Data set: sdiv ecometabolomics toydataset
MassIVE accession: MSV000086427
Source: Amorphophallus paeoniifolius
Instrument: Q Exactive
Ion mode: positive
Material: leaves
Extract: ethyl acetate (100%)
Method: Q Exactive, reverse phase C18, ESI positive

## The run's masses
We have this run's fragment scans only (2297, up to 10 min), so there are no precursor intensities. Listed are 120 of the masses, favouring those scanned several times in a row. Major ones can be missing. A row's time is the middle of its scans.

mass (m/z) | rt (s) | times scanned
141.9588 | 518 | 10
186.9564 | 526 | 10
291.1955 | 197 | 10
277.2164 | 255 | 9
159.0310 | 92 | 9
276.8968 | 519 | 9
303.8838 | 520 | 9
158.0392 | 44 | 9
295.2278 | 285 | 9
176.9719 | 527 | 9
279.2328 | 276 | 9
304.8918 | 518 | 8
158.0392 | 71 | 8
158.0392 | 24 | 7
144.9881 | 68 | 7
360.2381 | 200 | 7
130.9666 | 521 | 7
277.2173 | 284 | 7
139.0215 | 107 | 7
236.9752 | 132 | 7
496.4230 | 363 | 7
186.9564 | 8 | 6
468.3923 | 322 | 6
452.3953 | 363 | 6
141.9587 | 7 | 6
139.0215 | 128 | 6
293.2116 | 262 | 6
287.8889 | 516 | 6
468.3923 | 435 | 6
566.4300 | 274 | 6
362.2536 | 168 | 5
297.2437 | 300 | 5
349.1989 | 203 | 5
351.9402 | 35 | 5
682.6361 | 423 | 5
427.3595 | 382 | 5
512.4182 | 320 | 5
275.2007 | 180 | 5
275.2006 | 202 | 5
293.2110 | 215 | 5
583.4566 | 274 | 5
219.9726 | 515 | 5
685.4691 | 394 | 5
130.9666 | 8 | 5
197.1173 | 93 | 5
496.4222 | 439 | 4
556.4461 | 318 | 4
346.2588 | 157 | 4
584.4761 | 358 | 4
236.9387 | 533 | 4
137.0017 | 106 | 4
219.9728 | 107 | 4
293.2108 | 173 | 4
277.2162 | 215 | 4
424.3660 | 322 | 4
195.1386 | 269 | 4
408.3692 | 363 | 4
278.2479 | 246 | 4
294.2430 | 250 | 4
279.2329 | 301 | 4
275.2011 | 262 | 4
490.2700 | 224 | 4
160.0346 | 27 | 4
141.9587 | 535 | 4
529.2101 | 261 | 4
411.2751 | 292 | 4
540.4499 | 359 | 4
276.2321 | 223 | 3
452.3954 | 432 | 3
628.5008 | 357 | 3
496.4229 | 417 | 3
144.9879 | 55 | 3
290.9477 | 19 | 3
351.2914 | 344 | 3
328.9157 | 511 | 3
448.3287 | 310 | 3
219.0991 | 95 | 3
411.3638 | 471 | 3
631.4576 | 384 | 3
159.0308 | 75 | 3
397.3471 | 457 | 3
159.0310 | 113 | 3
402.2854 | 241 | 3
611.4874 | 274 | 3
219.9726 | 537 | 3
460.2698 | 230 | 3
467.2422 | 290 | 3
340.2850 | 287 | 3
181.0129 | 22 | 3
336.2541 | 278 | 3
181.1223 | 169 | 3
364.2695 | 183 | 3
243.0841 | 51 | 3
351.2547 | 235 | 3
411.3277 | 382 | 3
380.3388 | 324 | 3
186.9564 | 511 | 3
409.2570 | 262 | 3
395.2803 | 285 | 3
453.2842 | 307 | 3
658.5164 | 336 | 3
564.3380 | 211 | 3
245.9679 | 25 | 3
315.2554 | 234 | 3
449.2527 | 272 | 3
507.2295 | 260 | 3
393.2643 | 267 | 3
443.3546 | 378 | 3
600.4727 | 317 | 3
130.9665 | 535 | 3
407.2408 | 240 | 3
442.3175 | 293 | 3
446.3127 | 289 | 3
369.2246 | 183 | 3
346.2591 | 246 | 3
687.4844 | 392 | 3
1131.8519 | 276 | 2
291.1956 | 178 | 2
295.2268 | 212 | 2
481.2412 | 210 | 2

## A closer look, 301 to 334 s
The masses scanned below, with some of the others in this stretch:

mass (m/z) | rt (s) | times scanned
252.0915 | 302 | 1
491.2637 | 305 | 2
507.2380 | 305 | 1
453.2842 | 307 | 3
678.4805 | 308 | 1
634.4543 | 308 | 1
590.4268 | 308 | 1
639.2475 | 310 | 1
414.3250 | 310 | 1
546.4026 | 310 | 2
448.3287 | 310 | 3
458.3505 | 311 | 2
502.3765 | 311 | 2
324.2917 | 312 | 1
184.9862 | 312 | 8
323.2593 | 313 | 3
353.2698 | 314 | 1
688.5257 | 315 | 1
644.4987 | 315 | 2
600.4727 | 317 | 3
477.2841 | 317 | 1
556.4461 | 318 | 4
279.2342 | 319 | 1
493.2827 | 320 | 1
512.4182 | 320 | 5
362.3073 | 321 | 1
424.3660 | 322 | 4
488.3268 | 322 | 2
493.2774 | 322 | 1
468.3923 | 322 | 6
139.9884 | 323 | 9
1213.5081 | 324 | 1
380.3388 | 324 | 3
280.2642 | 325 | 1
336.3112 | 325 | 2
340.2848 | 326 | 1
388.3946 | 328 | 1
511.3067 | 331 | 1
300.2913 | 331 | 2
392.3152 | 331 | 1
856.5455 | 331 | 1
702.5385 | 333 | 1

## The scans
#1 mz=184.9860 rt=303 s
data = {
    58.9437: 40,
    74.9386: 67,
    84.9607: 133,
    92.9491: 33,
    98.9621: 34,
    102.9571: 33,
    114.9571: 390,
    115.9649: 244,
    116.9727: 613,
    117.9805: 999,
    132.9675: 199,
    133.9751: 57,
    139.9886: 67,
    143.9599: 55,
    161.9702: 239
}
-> Likely inorganic or metal-containing ion.

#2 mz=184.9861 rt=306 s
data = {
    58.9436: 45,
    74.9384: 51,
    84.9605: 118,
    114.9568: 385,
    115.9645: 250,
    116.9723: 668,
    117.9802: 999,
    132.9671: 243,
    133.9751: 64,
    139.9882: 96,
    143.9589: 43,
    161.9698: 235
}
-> Likely inorganic or metal-containing ion.

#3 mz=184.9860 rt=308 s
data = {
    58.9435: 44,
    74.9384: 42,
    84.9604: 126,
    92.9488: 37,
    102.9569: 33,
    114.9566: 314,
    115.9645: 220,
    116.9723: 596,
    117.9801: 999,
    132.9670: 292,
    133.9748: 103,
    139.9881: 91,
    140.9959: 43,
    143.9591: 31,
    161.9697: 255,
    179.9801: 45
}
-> Likely inorganic or metal-containing ion.

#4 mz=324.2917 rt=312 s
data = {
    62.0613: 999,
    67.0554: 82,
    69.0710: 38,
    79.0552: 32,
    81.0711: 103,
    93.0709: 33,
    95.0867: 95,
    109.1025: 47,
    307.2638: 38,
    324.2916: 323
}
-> Probably NAE 18:2, C20H37NO2, as [M+H]+.
Peak formulas, by exact mass:
  62.0613 C2H8NO+
  67.0554 C5H7+
  81.0711 C6H9+
  95.0867 C7H11+
  109.1025 C8H13+
  324.2916 C20H38NO2+ precursor

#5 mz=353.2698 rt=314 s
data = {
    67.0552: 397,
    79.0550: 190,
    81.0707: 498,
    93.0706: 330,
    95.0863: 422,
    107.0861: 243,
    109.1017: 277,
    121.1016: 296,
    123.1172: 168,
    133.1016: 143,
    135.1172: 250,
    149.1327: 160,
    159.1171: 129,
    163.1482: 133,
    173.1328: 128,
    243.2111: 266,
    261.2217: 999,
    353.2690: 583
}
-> Lipid MG 18:3 (C21H36O4, [M+H]+); chains and positions are not fixed.
Peak formulas, by exact mass:
  67.0552 C5H7+
  79.0550 C6H7+
  81.0707 C6H9+
  93.0706 C7H9+
  95.0863 C7H11+
  107.0861 C8H11+
  109.1017 C8H13+
  121.1016 C9H13+
  123.1172 C9H15+
  133.1016 C10H13+
  135.1172 C10H15+
  149.1327 C11H17+
  159.1171 C12H15+
  163.1482 C12H19+ (loss of C9H18O4)
  173.1328 C13H17+
  243.2111 C18H27+
  261.2217 C18H29O+ (loss of C3H8O3)
  353.2690 C21H37O4+ precursor

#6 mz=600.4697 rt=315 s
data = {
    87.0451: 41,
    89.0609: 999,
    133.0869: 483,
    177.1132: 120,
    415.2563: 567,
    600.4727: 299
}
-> Likely Polidocanol, CCCCCCCCCCCCOCCOCCOCCOCCOCCOCCOCCOCCOCCO or a close isomer (C30H62O10, [M+NH4]+). Class: Organooxygen compounds.
Peak formulas, by exact mass:
  87.0451 C4H7O2+
  89.0609 C4H9O2+
  133.0869 C6H13O3+
  177.1132 C8H17O4+
  415.2563 C18H39O10+ (loss of C12H27N)
  600.4727 C30H66NO10+ precursor

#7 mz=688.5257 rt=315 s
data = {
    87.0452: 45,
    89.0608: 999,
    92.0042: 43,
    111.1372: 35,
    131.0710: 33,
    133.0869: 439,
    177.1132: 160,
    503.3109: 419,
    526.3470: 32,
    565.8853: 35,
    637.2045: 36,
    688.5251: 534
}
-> C34H74NO12+; most likely C34H70O12 as [M+NH4]+. No structure assigned. Class: Organooxygen compounds.
Peak formulas, by exact mass:
  87.0452 C4H7O2+
  89.0608 C4H9O2+
  133.0869 C6H13O3+
  177.1132 C8H17O4+
  503.3109 C22H47O12+ (loss of C12H27N)
  688.5251 C34H74NO12+ precursor
Candidates for C34H70O12 [M+NH4]+, with the chance of each:
  CCCCCCCCCCCCOCCOCCOCCOCCOCCOCCOCCOCCOCCOCCOCCO (0.36)
  CCCCCCCCCCC(C)OCCOCCOCCOCCOCCOCCOCCOCCOCCOCCOCCO (in silico) (0.04)
  something else (0.60)

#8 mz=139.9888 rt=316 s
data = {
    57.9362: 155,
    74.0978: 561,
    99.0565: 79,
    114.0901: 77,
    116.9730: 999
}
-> Likely inorganic or metal-containing ion. A better scan would help confirm this.

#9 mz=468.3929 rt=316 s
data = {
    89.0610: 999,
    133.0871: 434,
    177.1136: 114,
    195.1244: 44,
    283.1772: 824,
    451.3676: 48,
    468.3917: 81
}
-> C24H54NO7+; most likely C24H50O7 as [M+NH4]+. No structure assigned. Class: Organooxygen compounds.
Peak formulas, by exact mass:
  195.1244 C8H19O5+
  283.1772 C12H27O7+ (loss of C12H27N)
  451.3676 C24H51O7+ (loss of NH3)
  468.3917 C24H54NO7+ precursor
Candidates for C24H50O7 [M+NH4]+, with the chance of each:
  Hexaethylene glycol monododecyl ether, CCCCCCCCCCCCOCCOCCOCCOCCOCCOCCO (0.14)
  CCCCCCCCCCC(C)OCCOCCOCCOCCOCCOCCO (in silico) (0.10)
  CC(C)CC(C)CC(CC(C)C)OCCOCCOCCOCCOCCOCCO (0.05)
  something else (0.71)

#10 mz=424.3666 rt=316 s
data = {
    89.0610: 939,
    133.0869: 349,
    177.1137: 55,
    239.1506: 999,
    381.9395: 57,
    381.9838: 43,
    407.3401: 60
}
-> Likely Laureth-5, CCCCCCCCCCCCOCCOCCOCCOCCOCCO or a close isomer (C22H46O6, [M+NH4]+). Class: Organooxygen compounds.
Peak formulas, by exact mass:
  239.1506 C10H23O6+ (loss of C12H27N)
  407.3401 C22H47O6+ (loss of NH3)
Candidates for C22H46O6 [M+NH4]+, with the chance of each:
  Laureth-5, CCCCCCCCCCCCOCCOCCOCCOCCOCCO (0.24)
  CCCCCCCCCCC(C)OCCOCCOCCOCCOCCO (0.17)
  CCCCCCCCCC(CC)OCCOCCOCCOCCOCCO (0.09)
  CCCCCCCC(CCCC)OCCOCCOCCOCCOCCO (0.04)
  something else (0.46)

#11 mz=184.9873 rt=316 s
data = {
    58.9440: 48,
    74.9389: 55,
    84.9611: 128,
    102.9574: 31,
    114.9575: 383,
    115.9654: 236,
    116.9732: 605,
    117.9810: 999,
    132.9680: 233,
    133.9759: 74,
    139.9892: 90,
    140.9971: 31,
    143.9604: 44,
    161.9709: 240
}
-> Likely inorganic or metal-containing ion.

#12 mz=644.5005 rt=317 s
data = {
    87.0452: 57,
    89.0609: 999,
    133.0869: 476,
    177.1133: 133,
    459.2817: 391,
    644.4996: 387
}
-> C32H70NO11+; most likely C32H66O11 as [M+NH4]+. No structure assigned. Class: Organooxygen compounds.
Peak formulas, by exact mass:
  87.0452 C4H7O2+
  89.0609 C4H9O2+
  133.0869 C6H13O3+
  177.1133 C8H17O4+
  459.2817 C20H43O11+ (loss of C12H27N)
  644.4996 C32H70NO11+ precursor
Candidates for C32H66O11 [M+NH4]+, with the chance of each:
  CCCCCCCCCCCCOCCOCCOCCOCCOCCOCCOCCOCCOCCOCCO (0.37)
  CC(C)CC(C)CC(CC(C)C)OCCOCCOCCOCCOCCOCCOCCOCCOCCOCCO (0.06)
  CCCCCCCCCCC(C)OCCOCCOCCOCCOCCOCCOCCOCCOCCOCCO (in silico) (0.04)
  something else (0.53)

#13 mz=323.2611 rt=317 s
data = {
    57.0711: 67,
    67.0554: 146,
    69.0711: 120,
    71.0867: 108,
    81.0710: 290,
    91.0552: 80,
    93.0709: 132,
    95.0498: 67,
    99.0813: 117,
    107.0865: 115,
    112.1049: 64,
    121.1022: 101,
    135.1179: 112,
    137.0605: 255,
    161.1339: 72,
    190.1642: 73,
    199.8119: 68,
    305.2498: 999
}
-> Ion formula probably C20H35O3+.
Peak formulas, by exact mass:
  57.0711 C4H9+
  67.0554 C5H7+
  69.0711 C5H9+
  71.0867 C5H11+
  81.0710 C6H9+
  91.0552 C7H7+
  93.0709 C7H9+
  95.0498 C6H7O+
  99.0813 C6H11O+
  107.0865 C8H11+
  121.1022 C9H13+
  135.1179 C10H15+ (loss of C10H20O3)
  137.0605 C8H9O2+ (loss of C12H26O)
  161.1339 C12H17+ (loss of C8H18O3)
  305.2498 C20H33O2+ (loss of H2O)

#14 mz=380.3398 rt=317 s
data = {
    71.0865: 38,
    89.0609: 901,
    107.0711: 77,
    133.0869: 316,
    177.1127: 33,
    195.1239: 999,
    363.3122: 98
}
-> Tentatively 3,6,9,12-Tetraoxatetracosan-1-ol, CCCCCCCCCCCCOCCOCCOCCOCCO or a related isomer (C20H42O5, [M+NH4]+).
Peak formulas, by exact mass:
  107.0711 C4H11O3+
  195.1239 C8H19O5+ (loss of C12H27N)
  363.3122 C20H43O5+ (loss of NH3)

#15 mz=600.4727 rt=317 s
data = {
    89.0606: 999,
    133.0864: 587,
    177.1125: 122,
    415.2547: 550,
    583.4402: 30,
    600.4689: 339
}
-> Likely Polidocanol, CCCCCCCCCCCCOCCOCCOCCOCCOCCOCCOCCOCCOCCO or a close isomer (C30H62O10, [M+NH4]+).
Peak formulas, by exact mass:
  89.0606 C4H9O2+
  133.0864 C6H13O3+
  177.1125 C8H17O4+
  415.2547 C18H39O10+ (loss of C12H27N)
  600.4689 C30H66NO10+ precursor

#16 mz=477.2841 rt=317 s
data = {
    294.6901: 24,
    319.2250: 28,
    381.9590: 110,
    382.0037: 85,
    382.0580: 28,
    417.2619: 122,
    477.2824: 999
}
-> Ion formula probably C30H38NO4+. What was isolated is the M+1 isotope of that ion.

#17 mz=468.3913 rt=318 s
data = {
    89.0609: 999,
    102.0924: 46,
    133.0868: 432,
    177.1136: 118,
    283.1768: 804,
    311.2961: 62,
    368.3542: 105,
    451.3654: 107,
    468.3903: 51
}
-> C24H54NO7+; most likely C24H50O7 as [M+NH4]+. No structure assigned. Class: Organooxygen compounds.
Peak formulas, by exact mass:
  283.1768 C12H27O7+ (loss of C12H27N)
  368.3542 C23H46NO2+
  451.3654 C24H51O7+ (loss of NH3)
  468.3903 C24H54NO7+ precursor
Candidates for C24H50O7 [M+NH4]+, with the chance of each:
  Hexaethylene glycol monododecyl ether, CCCCCCCCCCCCOCCOCCOCCOCCOCCOCCO (0.14)
  CCCCCCCCCCC(C)OCCOCCOCCOCCOCCOCCO (in silico) (0.10)
  CC(C)CC(C)CC(CC(C)C)OCCOCCOCCOCCOCCOCCO (0.05)
  something else (0.71)

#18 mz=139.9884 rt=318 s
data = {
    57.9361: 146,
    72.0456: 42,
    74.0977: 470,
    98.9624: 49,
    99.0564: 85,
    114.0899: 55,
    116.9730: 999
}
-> Likely inorganic or metal-containing ion. A better scan would help confirm this.

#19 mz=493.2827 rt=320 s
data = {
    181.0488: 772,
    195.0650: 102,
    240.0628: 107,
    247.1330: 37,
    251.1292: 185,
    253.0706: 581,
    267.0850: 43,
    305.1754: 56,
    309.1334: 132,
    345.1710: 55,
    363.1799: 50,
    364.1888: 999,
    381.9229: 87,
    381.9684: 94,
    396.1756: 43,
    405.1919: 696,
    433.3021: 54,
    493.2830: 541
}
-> Tentative formulas, best first: C27H41O8+, score 0.69. The first would be C27H40O8 as [M+H]+. If C27H41O8+: fragment formulas: 405.1919 C22H29O7+, 363.1799 C20H27O6+, 345.1710 C20H25O5+, 309.1334 C16H21O6+, 305.1754 C18H25O4+, 267.0850 C13H15O6+, 253.0706 C12H13O6+, 251.1292 C14H19O4+, 195.0650 C10H11O4+, 181.0488 C9H9O4+.

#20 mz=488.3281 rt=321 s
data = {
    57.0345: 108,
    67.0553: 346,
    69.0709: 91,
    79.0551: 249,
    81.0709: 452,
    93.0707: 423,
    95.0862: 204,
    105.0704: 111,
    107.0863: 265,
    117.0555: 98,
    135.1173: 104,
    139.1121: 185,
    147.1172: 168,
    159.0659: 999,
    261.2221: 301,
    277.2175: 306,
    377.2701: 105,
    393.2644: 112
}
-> Low-mass fragments fit 107.0863 C8H11+, 105.0704 C8H9+, 95.0862 C7H11+, 93.0707 C7H9+, 81.0709 C6H9+, 79.0551 C6H7+, 69.0709 C5H9+, 67.0553 C5H7+, 57.0345 C3H5O+.

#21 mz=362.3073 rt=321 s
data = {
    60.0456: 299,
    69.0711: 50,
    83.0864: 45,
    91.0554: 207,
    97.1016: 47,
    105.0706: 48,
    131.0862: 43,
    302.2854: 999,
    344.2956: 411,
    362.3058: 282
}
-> The ion is C23H40NO2+.
Peak formulas, by exact mass:
  60.0456 C2H6NO+
  69.0711 C5H9+
  83.0864 C6H11+
  91.0554 C7H7+
  97.1016 C7H13+
  105.0706 C8H9+
  131.0862 C10H11+
  302.2854 C21H36N+ (loss of C2H4O2)
  344.2956 C23H38NO+ (loss of H2O)
  362.3058 C23H40NO2+ precursor

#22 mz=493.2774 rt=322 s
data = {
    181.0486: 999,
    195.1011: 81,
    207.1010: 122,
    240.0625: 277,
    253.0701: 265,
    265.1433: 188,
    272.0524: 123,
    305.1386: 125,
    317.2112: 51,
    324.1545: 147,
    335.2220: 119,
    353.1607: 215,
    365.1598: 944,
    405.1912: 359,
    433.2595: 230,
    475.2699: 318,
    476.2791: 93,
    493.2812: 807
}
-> Mass differences fit H2O to 475.2699, C2H4O2 to 433.2595. Tentative formulas, best first: C27H41O8+, score 0.57; C25H42NaO8+, score 0.11. The first would be C27H40O8 as [M+H]+. If C27H41O8+: fragment formulas: 475.2699 C27H39O7+, 433.2595 C25H37O6+, 405.1912 C22H29O7+, 365.1598 C19H25O7+, 353.1607 C18H25O7+, 335.2220 C20H31O4+, 317.2112 C20H29O3+, 305.1386 C17H21O5+, 265.1433 C15H21O4+, 253.0701 C12H13O6+, 207.1010 C12H15O3+, 195.1011 C11H15O3+, 181.0486 C9H9O4+.

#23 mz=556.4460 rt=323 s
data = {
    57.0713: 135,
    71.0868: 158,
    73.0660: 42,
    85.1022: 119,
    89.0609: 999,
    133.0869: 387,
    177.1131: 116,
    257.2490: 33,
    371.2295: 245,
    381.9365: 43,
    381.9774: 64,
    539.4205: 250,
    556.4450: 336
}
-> Tentatively Octaethylene glycol monododecyl ether, CCCCCCCCCCCCOCCOCCOCCOCCOCCOCCOCCOCCO or a related isomer (C28H58O9, [M+NH4]+). Class: Organooxygen compounds.
Peak formulas, by exact mass:
  57.0713 C4H9+
  71.0868 C5H11+
  73.0660 C4H9O+
  85.1022 C6H13+
  89.0609 C4H9O2+
  133.0869 C6H13O3+
  177.1131 C8H17O4+
  371.2295 C16H35O9+ (loss of C12H27N)
  539.4205 C28H59O9+ (loss of NH3)
  556.4450 C28H62NO9+ precursor

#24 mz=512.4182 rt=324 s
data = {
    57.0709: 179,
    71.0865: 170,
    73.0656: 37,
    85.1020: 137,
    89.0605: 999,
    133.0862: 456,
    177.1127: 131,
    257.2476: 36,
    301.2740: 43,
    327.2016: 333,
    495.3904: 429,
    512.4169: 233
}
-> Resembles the [M+NH4]+ spectrum of Polidocanol (CCCCCCCCCCCCOCCOCCOCCOCCOCCOCCOCCOCCOCCO, m/z 600.4681); the precursor differs by -C4H8O2. That gives C26H54O8 ([M+NH4]+). The scaffold is a hypothesis.
Peak formulas, by exact mass:
  57.0709 C4H9+
  71.0865 C5H11+
  73.0656 C4H9O+
  85.1020 C6H13+
  89.0605 C4H9O2+
  133.0862 C6H13O3+
  177.1127 C8H17O4+
  257.2476 C16H33O2+
  327.2016 C14H31O8+ (loss of C12H27N)
  495.3904 C26H55O8+ (loss of NH3)
  512.4169 C26H58NO8+ precursor

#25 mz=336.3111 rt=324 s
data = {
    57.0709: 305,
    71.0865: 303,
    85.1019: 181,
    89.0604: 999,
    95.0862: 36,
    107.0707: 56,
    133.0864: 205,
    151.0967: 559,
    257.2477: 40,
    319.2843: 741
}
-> Likely Triethylene Glycol Monododecyl Ether, CCCCCCCCCCCCOCCOCCOCCO or a close isomer (C18H38O4, [M+NH4]+). Class: Organooxygen compounds.
Peak formulas, by exact mass:
  57.0709 C4H9+
  71.0865 C5H11+
  85.1019 C6H13+
  107.0707 C4H11O3+
  151.0967 C6H15O4+ (loss of C12H27N)
  257.2477 C16H33O2+
  319.2843 C18H39O4+ (loss of NH3)

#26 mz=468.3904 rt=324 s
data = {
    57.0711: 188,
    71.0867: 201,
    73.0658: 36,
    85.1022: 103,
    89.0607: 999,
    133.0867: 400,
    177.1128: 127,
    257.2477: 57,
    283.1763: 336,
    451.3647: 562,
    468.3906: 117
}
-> Tentatively Hexaethylene glycol monododecyl ether, CCCCCCCCCCCCOCCOCCOCCOCCOCCOCCO or a related isomer (C24H50O7, [M+NH4]+). Class: Organooxygen compounds.
Peak formulas, by exact mass:
  57.0711 C4H9+
  71.0867 C5H11+
  85.1022 C6H13+
  257.2477 C16H33O2+
  283.1763 C12H27O7+ (loss of C12H27N)
  451.3647 C24H51O7+ (loss of NH3)
  468.3906 C24H54NO7+ precursor

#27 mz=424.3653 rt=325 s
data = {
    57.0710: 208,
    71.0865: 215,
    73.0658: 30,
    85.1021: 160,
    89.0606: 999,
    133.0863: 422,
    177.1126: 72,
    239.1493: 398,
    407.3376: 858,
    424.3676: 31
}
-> Likely Laureth-5, CCCCCCCCCCCCOCCOCCOCCOCCOCCO or a close isomer (C22H46O6, [M+NH4]+). Class: Organooxygen compounds.
Peak formulas, by exact mass:
  57.0710 C4H9+
  71.0865 C5H11+
  85.1021 C6H13+
  239.1493 C10H23O6+ (loss of C12H27N)
  407.3376 C22H47O6+ (loss of NH3)
  424.3676 C22H50NO6+ precursor

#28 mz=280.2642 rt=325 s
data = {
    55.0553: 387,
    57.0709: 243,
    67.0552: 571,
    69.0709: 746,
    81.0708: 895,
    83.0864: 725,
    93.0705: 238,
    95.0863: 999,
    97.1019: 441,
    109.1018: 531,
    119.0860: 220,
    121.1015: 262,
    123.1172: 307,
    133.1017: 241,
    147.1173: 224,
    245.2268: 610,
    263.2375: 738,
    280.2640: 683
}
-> The ion is C18H34NO+. Class: Fatty Acyls.
Peak formulas, by exact mass:
  55.0553 C4H7+
  57.0709 C4H9+
  67.0552 C5H7+
  69.0709 C5H9+
  81.0708 C6H9+ (loss of C12H25NO)
  83.0864 C6H11+ (loss of C12H23NO)
  93.0705 C7H9+ (loss of C11H25NO)
  95.0863 C7H11+ (loss of C11H23NO)
  97.1019 C7H13+ (loss of C11H21NO)
  109.1018 C8H13+ (loss of C10H21NO)
  119.0860 C9H11+
  121.1015 C9H13+ (loss of C9H21NO)
  123.1172 C9H15+ (loss of C9H19NO)
  133.1017 C10H13+
  147.1173 C11H15+
  245.2268 C18H29+ (loss of H2O + NH3)
  263.2375 C18H31O+ (loss of NH3)
  280.2640 C18H34NO+ precursor

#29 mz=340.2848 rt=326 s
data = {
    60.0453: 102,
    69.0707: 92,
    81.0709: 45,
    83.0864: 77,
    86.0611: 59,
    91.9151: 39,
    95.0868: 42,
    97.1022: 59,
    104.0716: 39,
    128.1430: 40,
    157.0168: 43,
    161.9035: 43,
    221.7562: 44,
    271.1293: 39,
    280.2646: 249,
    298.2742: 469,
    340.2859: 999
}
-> The ion is C20H38NO3+. A better scan would help confirm this.
Peak formulas, by exact mass:
  60.0453 C2H6NO+
  69.0707 C5H9+
  81.0709 C6H9+
  83.0864 C6H11+
  86.0611 C4H8NO+
  95.0868 C7H11+
  97.1022 C7H13+
  104.0716 C4H10NO2+
  128.1430 C8H18N+
  280.2646 C18H34NO+ (loss of C2H4O2)
  298.2742 C18H36NO2+ (loss of C2H2O)
  340.2859 C20H38NO3+ precursor

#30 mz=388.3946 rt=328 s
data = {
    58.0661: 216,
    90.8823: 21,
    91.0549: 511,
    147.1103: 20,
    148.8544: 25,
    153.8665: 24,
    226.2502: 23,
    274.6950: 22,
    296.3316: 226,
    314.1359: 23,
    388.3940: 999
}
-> N-Benzyldimethylstearyl ammonium, CCCCCCCCCCCCCCCCCC[N+](C)(C)Cc1ccccc1 or a close isomer (C27H50N, [M]+). Class: Benzene and substituted derivatives.
Peak formulas, by exact mass:
  58.0661 C3H8N+
  91.0549 C7H7+
  296.3316 C20H42N+ (loss of C7H8)
  388.3940 C27H50N+ precursor

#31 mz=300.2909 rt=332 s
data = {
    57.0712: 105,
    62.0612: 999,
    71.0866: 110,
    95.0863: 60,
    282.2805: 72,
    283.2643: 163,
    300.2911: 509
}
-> Putatively Palmitoylethanolamide (C18H37NO2, [M+H]+): CCCCCCCCCCCCCCCC(=O)NCCO Branching and double-bond position are not determined by this spectrum. (Organic acids and derivatives / Carboximidic acids and derivatives).
Peak formulas, by exact mass:
  57.0712 C4H9+
  62.0612 C2H8NO+
  71.0866 C5H11+
  95.0863 C7H11+
  282.2805 C18H36NO+ (loss of H2O)
  283.2643 C18H35O2+ (loss of NH3)
  300.2911 C18H38NO2+ precursor

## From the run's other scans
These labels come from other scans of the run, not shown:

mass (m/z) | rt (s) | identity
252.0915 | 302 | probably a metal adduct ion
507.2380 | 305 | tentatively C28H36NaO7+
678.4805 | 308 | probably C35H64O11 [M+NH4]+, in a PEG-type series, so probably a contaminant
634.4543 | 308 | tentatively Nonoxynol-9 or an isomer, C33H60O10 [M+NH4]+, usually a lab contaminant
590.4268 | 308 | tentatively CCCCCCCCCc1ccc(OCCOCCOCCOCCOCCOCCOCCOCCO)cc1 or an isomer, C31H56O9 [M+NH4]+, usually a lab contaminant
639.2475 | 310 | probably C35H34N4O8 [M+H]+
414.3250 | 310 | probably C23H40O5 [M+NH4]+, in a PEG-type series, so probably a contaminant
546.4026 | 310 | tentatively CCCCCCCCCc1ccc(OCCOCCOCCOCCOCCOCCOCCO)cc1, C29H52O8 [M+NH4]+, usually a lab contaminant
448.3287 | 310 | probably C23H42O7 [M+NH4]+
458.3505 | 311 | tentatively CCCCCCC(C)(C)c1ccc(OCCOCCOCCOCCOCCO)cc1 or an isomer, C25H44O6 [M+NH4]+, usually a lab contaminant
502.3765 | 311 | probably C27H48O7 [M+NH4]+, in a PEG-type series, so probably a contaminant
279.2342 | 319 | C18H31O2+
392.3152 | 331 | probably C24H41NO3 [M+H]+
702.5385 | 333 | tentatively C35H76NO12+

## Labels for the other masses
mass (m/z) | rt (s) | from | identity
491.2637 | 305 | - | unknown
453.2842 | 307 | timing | probably [M+Na]+ of the molecule that gives 448.3287 (C23H42O7)
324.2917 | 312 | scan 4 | likely NAE 18:2, C20H37NO2 [M+H]+
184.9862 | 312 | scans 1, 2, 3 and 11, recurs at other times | probably an inorganic or metal-containing ion (perhaps background, or a peak's tail)
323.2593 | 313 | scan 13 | tentatively C20H35O3+
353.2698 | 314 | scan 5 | MG 18:3, C21H36O4 [M+H]+
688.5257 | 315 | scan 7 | probably C34H70O12 [M+NH4]+, in a PEG-type series, so probably a contaminant
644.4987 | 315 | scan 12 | probably C32H66O11 [M+NH4]+, in a PEG-type series, so probably a contaminant
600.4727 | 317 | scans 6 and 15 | likely Polidocanol or an isomer, C30H62O10 [M+NH4]+, usually a lab contaminant
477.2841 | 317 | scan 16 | perhaps an isotope peak of C30H38NO4+
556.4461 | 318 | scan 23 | tentatively Octaethylene glycol monododecyl ether or an isomer, C28H58O9 [M+NH4]+, usually a lab contaminant
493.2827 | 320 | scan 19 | unknown
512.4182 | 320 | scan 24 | probably C26H54O8 [M+NH4]+, in a PEG-type series, so probably a contaminant
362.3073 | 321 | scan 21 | C23H40NO2+
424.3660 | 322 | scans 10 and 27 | likely Laureth-5 or an isomer, C22H46O6 [M+NH4]+, usually a lab contaminant
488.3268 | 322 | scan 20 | unknown
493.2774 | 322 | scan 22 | unknown
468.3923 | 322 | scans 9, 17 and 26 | tentatively Hexaethylene glycol monododecyl ether or an isomer, C24H50O7 [M+NH4]+, usually a lab contaminant
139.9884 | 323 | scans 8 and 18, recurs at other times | probably an inorganic or metal-containing ion (perhaps background, or a peak's tail)
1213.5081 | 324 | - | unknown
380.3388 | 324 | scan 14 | tentatively 3,6,9,12-Tetraoxatetracosan-1-ol or an isomer, C20H42O5 [M+NH4]+, usually a lab contaminant
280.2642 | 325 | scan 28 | C18H34NO+
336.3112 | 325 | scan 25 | likely Triethylene Glycol Monododecyl Ether or an isomer, C18H38O4 [M+NH4]+, usually a lab contaminant
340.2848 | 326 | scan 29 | probably C20H38NO3+
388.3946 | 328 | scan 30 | N-Benzyldimethylstearyl ammonium or an isomer, C27H50N [M]+, usually a lab contaminant
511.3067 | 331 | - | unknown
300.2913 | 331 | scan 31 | putatively Palmitoylethanolamide or an isomer, C18H37NO2 [M+H]+
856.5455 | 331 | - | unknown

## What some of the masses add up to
- At 310 s, 2 masses probably come from one molecule, C23H42O7: 448.3287 [M+NH4]+ and 453.2842 [M+Na]+.